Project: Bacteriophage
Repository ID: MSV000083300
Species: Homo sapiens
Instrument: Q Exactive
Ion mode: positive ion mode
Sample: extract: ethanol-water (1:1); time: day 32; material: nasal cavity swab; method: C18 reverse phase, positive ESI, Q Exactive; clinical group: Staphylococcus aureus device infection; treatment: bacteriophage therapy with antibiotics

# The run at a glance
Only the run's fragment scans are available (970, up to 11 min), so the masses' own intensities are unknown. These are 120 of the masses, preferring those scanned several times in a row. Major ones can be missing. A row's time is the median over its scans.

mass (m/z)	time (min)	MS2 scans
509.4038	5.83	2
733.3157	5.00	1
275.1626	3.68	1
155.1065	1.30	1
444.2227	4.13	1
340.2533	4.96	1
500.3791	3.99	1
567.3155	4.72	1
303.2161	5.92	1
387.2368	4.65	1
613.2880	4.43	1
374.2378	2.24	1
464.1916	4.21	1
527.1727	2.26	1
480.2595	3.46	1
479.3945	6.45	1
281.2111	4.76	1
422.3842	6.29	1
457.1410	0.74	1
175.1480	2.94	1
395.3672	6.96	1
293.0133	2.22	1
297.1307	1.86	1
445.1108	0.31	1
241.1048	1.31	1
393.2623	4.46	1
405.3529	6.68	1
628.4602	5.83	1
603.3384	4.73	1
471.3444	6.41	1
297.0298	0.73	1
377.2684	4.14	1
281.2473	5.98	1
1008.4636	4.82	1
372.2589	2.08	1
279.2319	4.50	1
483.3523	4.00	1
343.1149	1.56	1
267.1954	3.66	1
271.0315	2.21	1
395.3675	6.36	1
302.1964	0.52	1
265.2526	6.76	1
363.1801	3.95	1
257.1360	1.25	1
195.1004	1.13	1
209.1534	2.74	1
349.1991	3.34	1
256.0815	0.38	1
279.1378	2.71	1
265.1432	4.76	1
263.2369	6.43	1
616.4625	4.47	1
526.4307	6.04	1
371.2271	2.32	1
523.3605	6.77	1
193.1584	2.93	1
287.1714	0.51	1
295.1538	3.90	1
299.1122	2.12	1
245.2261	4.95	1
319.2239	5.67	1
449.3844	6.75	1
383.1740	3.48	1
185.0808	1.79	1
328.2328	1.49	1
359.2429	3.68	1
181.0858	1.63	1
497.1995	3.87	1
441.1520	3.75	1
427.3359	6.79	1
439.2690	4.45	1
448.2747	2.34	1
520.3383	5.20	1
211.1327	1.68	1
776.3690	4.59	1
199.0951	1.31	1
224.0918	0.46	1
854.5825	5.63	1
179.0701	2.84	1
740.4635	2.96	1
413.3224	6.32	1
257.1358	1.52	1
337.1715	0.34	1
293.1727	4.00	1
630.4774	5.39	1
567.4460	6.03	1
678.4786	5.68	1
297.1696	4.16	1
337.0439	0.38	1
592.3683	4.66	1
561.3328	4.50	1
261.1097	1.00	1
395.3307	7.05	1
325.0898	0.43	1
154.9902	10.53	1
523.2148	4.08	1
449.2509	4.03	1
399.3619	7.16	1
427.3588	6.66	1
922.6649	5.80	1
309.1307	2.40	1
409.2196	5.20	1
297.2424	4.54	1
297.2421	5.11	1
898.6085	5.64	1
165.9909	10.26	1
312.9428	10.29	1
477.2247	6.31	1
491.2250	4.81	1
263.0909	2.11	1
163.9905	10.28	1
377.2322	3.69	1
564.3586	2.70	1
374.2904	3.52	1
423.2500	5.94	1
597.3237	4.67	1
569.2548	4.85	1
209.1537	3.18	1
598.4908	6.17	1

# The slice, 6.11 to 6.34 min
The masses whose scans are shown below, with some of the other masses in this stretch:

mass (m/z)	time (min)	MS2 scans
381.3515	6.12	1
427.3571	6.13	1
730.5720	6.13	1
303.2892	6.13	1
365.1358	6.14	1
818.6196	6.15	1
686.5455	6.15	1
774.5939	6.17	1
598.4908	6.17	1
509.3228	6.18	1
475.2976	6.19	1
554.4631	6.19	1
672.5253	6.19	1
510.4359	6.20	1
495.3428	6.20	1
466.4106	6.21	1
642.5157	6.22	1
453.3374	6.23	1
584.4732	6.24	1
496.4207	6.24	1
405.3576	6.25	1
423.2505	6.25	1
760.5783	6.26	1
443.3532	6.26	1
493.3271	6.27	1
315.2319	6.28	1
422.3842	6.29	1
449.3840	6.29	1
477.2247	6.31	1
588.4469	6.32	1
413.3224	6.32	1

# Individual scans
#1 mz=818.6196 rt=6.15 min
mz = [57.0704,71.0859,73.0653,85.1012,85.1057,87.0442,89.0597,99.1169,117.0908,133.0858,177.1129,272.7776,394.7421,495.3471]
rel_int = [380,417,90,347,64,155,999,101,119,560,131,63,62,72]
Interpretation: [M+NH4]+ of C41H84O14; a weak lead is CCCCCCCCCCCCCCCOCCOCCOCCOCCOCCOCCOCCOCCOCCOCCOCCOCCOCCO or something close to it. Class: Organooxygen compounds.

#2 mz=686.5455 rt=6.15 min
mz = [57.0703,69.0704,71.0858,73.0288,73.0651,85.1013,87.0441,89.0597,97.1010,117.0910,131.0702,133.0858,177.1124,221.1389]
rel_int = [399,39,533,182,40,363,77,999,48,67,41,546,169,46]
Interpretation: By mass alone: 133.0858 C6H13O3+, 89.0597 C4H9O2+, 85.1013 C6H13+, 71.0858 C5H11+, 57.0703 C4H9+. Commonly read as 133.0858 (polyethylene glycol unit), 89.0597 (polyethylene glycol unit), though other structures fit. No confident formula. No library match.

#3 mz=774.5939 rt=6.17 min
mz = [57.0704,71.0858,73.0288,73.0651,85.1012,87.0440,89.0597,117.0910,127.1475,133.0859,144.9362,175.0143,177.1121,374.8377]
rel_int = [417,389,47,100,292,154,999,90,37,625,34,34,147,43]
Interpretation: Likely formula C39H80O13 ([M+NH4]+, ion C39H84NO13+).
Candidates for C39H80O13 [M+NH4]+, with the chance of each:
CCCCCCCCCCCCCCCOCCOCCOCCOCCOCCOCCOCCOCCOCCOCCOCCOCCO: 0.08
CCCCCCCCCCCCCOCC(C)OCC(C)OCCOCCOCCOCCOCCOCCOCCOCCOCCOCCO (in silico): 0.03
CCCCCCCCCCCCOCC(C)OCC(C)OCC(C)OCCOCCOCCOCCOCCOCCOCCOCCOCCO (in silico): 0.03
something else: 0.86

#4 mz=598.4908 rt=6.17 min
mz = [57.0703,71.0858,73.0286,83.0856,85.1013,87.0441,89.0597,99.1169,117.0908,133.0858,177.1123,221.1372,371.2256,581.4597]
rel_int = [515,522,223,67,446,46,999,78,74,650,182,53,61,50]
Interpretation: [M+NH4]+ of C31H64O9; a weak lead is CCCCCCCCCCCCCCCOCCOCCOCCOCCOCCOCCOCCOCCO or something close to it. Class: Organooxygen compounds.

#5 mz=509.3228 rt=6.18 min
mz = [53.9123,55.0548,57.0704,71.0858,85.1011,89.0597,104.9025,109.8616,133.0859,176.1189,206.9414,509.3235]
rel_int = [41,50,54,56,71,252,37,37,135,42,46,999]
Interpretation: Likely formula C30H46O5 ([M+Na]+, ion C30H46NaO5+). Another ion of the same compound would help confirm this.

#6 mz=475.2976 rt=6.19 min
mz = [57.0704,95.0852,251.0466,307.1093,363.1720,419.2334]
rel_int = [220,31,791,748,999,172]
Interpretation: Tentatively bis(2,4-ditert-butylphenyl) hydrogen phosphate, CC(C)(C)c1ccc(OP(=O)(O)Oc2ccc(C(C)(C)C)cc2C(C)(C)C)c(C(C)(C)C)c1 (C28H43O4P, [M+H]+). Class: Organic phosphoric acids and derivatives.
Candidates for C28H43O4P [M+H]+, with the chance of each:
bis(2,4-ditert-butylphenyl) hydrogen phosphate, CC(C)(C)c1ccc(OP(=O)(O)Oc2ccc(C(C)(C)C)cc2C(C)(C)C)c(C(C)(C)C)c1: 0.58
something else: 0.42

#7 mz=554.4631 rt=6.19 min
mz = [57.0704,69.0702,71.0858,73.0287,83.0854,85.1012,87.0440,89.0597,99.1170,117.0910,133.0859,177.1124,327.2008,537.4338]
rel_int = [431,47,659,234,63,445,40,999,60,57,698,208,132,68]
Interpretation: [M+NH4]+ of C29H60O8; a weak lead is CCCCCCCCCCCCCCCOCCOCCOCCOCCOCCOCCOCCO or something close to it. Class: Organooxygen compounds.

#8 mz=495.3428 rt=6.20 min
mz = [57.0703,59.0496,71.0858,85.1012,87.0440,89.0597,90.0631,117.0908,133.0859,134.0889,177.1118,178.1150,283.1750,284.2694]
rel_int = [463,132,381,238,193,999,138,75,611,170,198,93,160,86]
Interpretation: Likely formula C30H48O4 ([M+Na]+, ion C30H48NaO4+). This scan alone may not settle the call.
Candidates for C30H48O4 [M+Na]+, with the chance of each:
27-Hydroxyisomangiferolic acid, CC(CCC=C(CO)C(=O)O)C1CCC2(C)C3CCC4C(C)(C)C(O)CCC45CC35CCC12C: 0.09
CC(=CCCC(C)=CCCC1C(C)(O)CCC2C(C)(C)C(=O)CCC12C)CCC=C(C)C(=O)O: 0.05
3,22-Dihydroxycycloart-24-en-26-oic acid, CC(=CCC(O)C(C)C1CCC2(C)C3CCC4C(C)(C)C(O)CCC45CC35CCC12C)C(=O)O: 0.03
something else: 0.83

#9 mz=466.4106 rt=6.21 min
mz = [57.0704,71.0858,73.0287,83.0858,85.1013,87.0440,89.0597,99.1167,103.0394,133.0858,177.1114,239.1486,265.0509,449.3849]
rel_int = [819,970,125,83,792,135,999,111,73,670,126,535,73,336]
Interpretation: Mass differences fit NH3 to 449.3849. [M+NH4]+ of C25H52O6; a weak lead is CCCCCCCCCCCCCCCOCCOCCOCCOCCOCCO or something close to it. Class: Organooxygen compounds.

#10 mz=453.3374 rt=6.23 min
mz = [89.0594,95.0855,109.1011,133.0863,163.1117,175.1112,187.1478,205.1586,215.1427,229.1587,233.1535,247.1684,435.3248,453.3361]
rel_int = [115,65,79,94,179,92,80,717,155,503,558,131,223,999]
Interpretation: The ion is C30H45O3+. This scan alone may not settle the call.

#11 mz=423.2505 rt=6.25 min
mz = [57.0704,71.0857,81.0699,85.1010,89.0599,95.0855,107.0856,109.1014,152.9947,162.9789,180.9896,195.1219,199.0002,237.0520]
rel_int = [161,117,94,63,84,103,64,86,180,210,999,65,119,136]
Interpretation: Tentative composition C20H40O7P+.
Candidates for C20H39O7P [M+H]+, with the chance of each:
(1,4-dioctoxy-1,4-dioxobutan-2-yl)phosphonic acid, CCCCCCCCOC(=O)CC(C(=O)OCCCCCCCC)P(=O)(O)O: 0.13
dibutyl 2-dibutoxyphosphorylbutanedioate, CCCCOC(=O)CC(C(=O)OCCCC)P(=O)(OCCCC)OCCCC: 0.09
something else: 0.78

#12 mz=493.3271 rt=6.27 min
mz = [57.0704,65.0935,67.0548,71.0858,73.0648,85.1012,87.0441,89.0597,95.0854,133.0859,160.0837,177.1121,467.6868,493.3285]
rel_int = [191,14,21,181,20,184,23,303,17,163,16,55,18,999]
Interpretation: By mass alone: 133.0859 C6H13O3+, 89.0597 C4H9O2+, 85.1012 C6H13+, 71.0858 C5H11+, 57.0704 C4H9+. Commonly read as 133.0859 (polyethylene glycol unit), 89.0597 (polyethylene glycol unit), though other structures fit. Candidate ion formulas, none certain: C27H45N2O6+ 0.75; C25H50O7P+ 0.13. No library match.

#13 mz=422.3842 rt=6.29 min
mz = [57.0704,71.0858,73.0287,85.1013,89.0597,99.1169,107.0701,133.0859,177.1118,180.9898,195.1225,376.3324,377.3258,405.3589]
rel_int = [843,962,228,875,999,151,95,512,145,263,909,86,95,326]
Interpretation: Mass differences fit NH3 to 405.3589. [M+NH4]+ of C23H48O5; a weak lead is 2-[2-[2-(2-pentadecoxyethoxy)ethoxy]ethoxy]ethanol, CCCCCCCCCCCCCCCOCCOCCOCCOCCO or something close to it. Class: Organooxygen compounds.

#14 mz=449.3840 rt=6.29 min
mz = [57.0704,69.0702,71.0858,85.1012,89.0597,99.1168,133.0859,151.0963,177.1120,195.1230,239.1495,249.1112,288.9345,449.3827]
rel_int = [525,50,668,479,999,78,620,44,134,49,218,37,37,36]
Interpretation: Elutes with scan 9, and together they fit one molecule, C25H52O6, as [M+NH4]+ there and [M+H]+ here. [M+H]+ of C25H52O6; a weak lead is CCCCCCCCCCCCCCCOCCOCCOCCOCCOCCO or something close to it. Class: Organooxygen compounds.

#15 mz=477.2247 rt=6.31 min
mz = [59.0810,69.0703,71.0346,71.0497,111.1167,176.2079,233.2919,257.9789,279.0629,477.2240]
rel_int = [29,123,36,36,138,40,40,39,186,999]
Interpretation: [M+Na]+ of C27H34O6; a weak lead is CC(C)C(=O)OCC(C)(C)C(OC(=O)c1ccccc1C(=O)OCc1ccccc1)C(C)C or something close to it.
Candidates for C27H34O6 [M+Na]+, with the chance of each:
CC(C)C(=O)OCC(C)(C)C(OC(=O)c1ccccc1C(=O)OCc1ccccc1)C(C)C: 0.34
CC(C)C(=O)OCC(C)(C)C(OC(=O)c1ccc(C(=O)OCc2ccccc2)cc1)C(C)C: 0.17
CCCC(=O)OCC(C)(C)C(OC(=O)c1ccccc1C(=O)OCc1ccccc1)C(C)C: 0.03
something else: 0.46

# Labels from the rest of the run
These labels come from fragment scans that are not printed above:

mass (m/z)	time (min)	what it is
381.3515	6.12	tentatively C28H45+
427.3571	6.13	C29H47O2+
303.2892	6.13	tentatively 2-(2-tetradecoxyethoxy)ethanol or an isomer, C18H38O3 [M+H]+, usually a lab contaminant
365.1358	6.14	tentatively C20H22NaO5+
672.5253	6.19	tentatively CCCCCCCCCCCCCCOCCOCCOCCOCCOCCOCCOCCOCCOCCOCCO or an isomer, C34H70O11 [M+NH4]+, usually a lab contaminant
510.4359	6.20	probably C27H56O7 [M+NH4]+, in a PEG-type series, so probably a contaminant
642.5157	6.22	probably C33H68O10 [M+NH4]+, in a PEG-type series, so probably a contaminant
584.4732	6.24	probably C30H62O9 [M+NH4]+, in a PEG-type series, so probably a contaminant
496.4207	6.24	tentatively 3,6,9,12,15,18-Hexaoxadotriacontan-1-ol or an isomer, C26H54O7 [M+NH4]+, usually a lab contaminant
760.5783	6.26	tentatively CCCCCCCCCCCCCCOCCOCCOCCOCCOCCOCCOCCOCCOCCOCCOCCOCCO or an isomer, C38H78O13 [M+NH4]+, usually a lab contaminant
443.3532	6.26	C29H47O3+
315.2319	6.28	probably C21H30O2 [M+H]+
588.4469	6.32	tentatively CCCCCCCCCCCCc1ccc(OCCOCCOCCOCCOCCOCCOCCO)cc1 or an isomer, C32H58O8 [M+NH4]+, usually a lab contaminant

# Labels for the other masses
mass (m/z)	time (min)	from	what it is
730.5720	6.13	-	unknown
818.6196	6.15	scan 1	tentatively CCCCCCCCCCCCCCCOCCOCCOCCOCCOCCOCCOCCOCCOCCOCCOCCOCCOCCO or an isomer, C41H84O14 [M+NH4]+, usually a lab contaminant
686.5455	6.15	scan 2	unknown
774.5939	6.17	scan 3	probably C39H80O13 [M+NH4]+
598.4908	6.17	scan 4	tentatively CCCCCCCCCCCCCCCOCCOCCOCCOCCOCCOCCOCCOCCO or an isomer, C31H64O9 [M+NH4]+, usually a lab contaminant
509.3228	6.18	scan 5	probably C30H46O5 [M+Na]+
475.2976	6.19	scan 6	tentatively bis(2,4-ditert-butylphenyl) hydrogen phosphate, C28H43O4P [M+H]+, usually a lab contaminant
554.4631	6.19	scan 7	tentatively CCCCCCCCCCCCCCCOCCOCCOCCOCCOCCOCCOCCO or an isomer, C29H60O8 [M+NH4]+, usually a lab contaminant
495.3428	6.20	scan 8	probably C30H48O4 [M+Na]+
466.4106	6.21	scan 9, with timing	probably [M+NH4]+ of the molecule that gives 449.3840 (tentatively CCCCCCCCCCCCCCCOCCOCCOCCOCCOCCO or an isomer), usually a lab contaminant
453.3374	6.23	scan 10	probably C30H45O3+
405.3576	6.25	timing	probably [M+H]+ of the molecule that gives 422.3842 (C23H48O5), usually a lab contaminant
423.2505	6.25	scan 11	tentatively C20H40O7P+
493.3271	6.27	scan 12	unknown
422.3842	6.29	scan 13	tentatively 2-[2-[2-(2-pentadecoxyethoxy)ethoxy]ethoxy]ethanol or an isomer, C23H48O5 [M+NH4]+, usually a lab contaminant
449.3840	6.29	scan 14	tentatively CCCCCCCCCCCCCCCOCCOCCOCCOCCOCCO or an isomer, C25H52O6 [M+H]+, usually a lab contaminant
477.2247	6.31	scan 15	tentatively CC(C)C(=O)OCC(C)(C)C(OC(=O)c1ccccc1C(=O)OCc1ccccc1)C(C)C or an isomer, C27H34O6 [M+Na]+, usually a lab contaminant
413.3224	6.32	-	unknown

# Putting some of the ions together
- At 6.29 min, 2 masses probably come from one molecule, tentatively 2-[2-[2-(2-pentadecoxyethoxy)ethoxy]ethoxy]ethanol or an isomer (C23H48O5), usually a lab contaminant: 422.3842 [M+NH4]+ and 405.3576 [M+H]+.
- At 6.29 min, 2 masses probably come from one molecule, tentatively CCCCCCCCCCCCCCCOCCOCCOCCOCCOCCO or an isomer (C25H52O6), usually a lab contaminant: 449.3840 [M+H]+ and 466.4106 [M+NH4]+.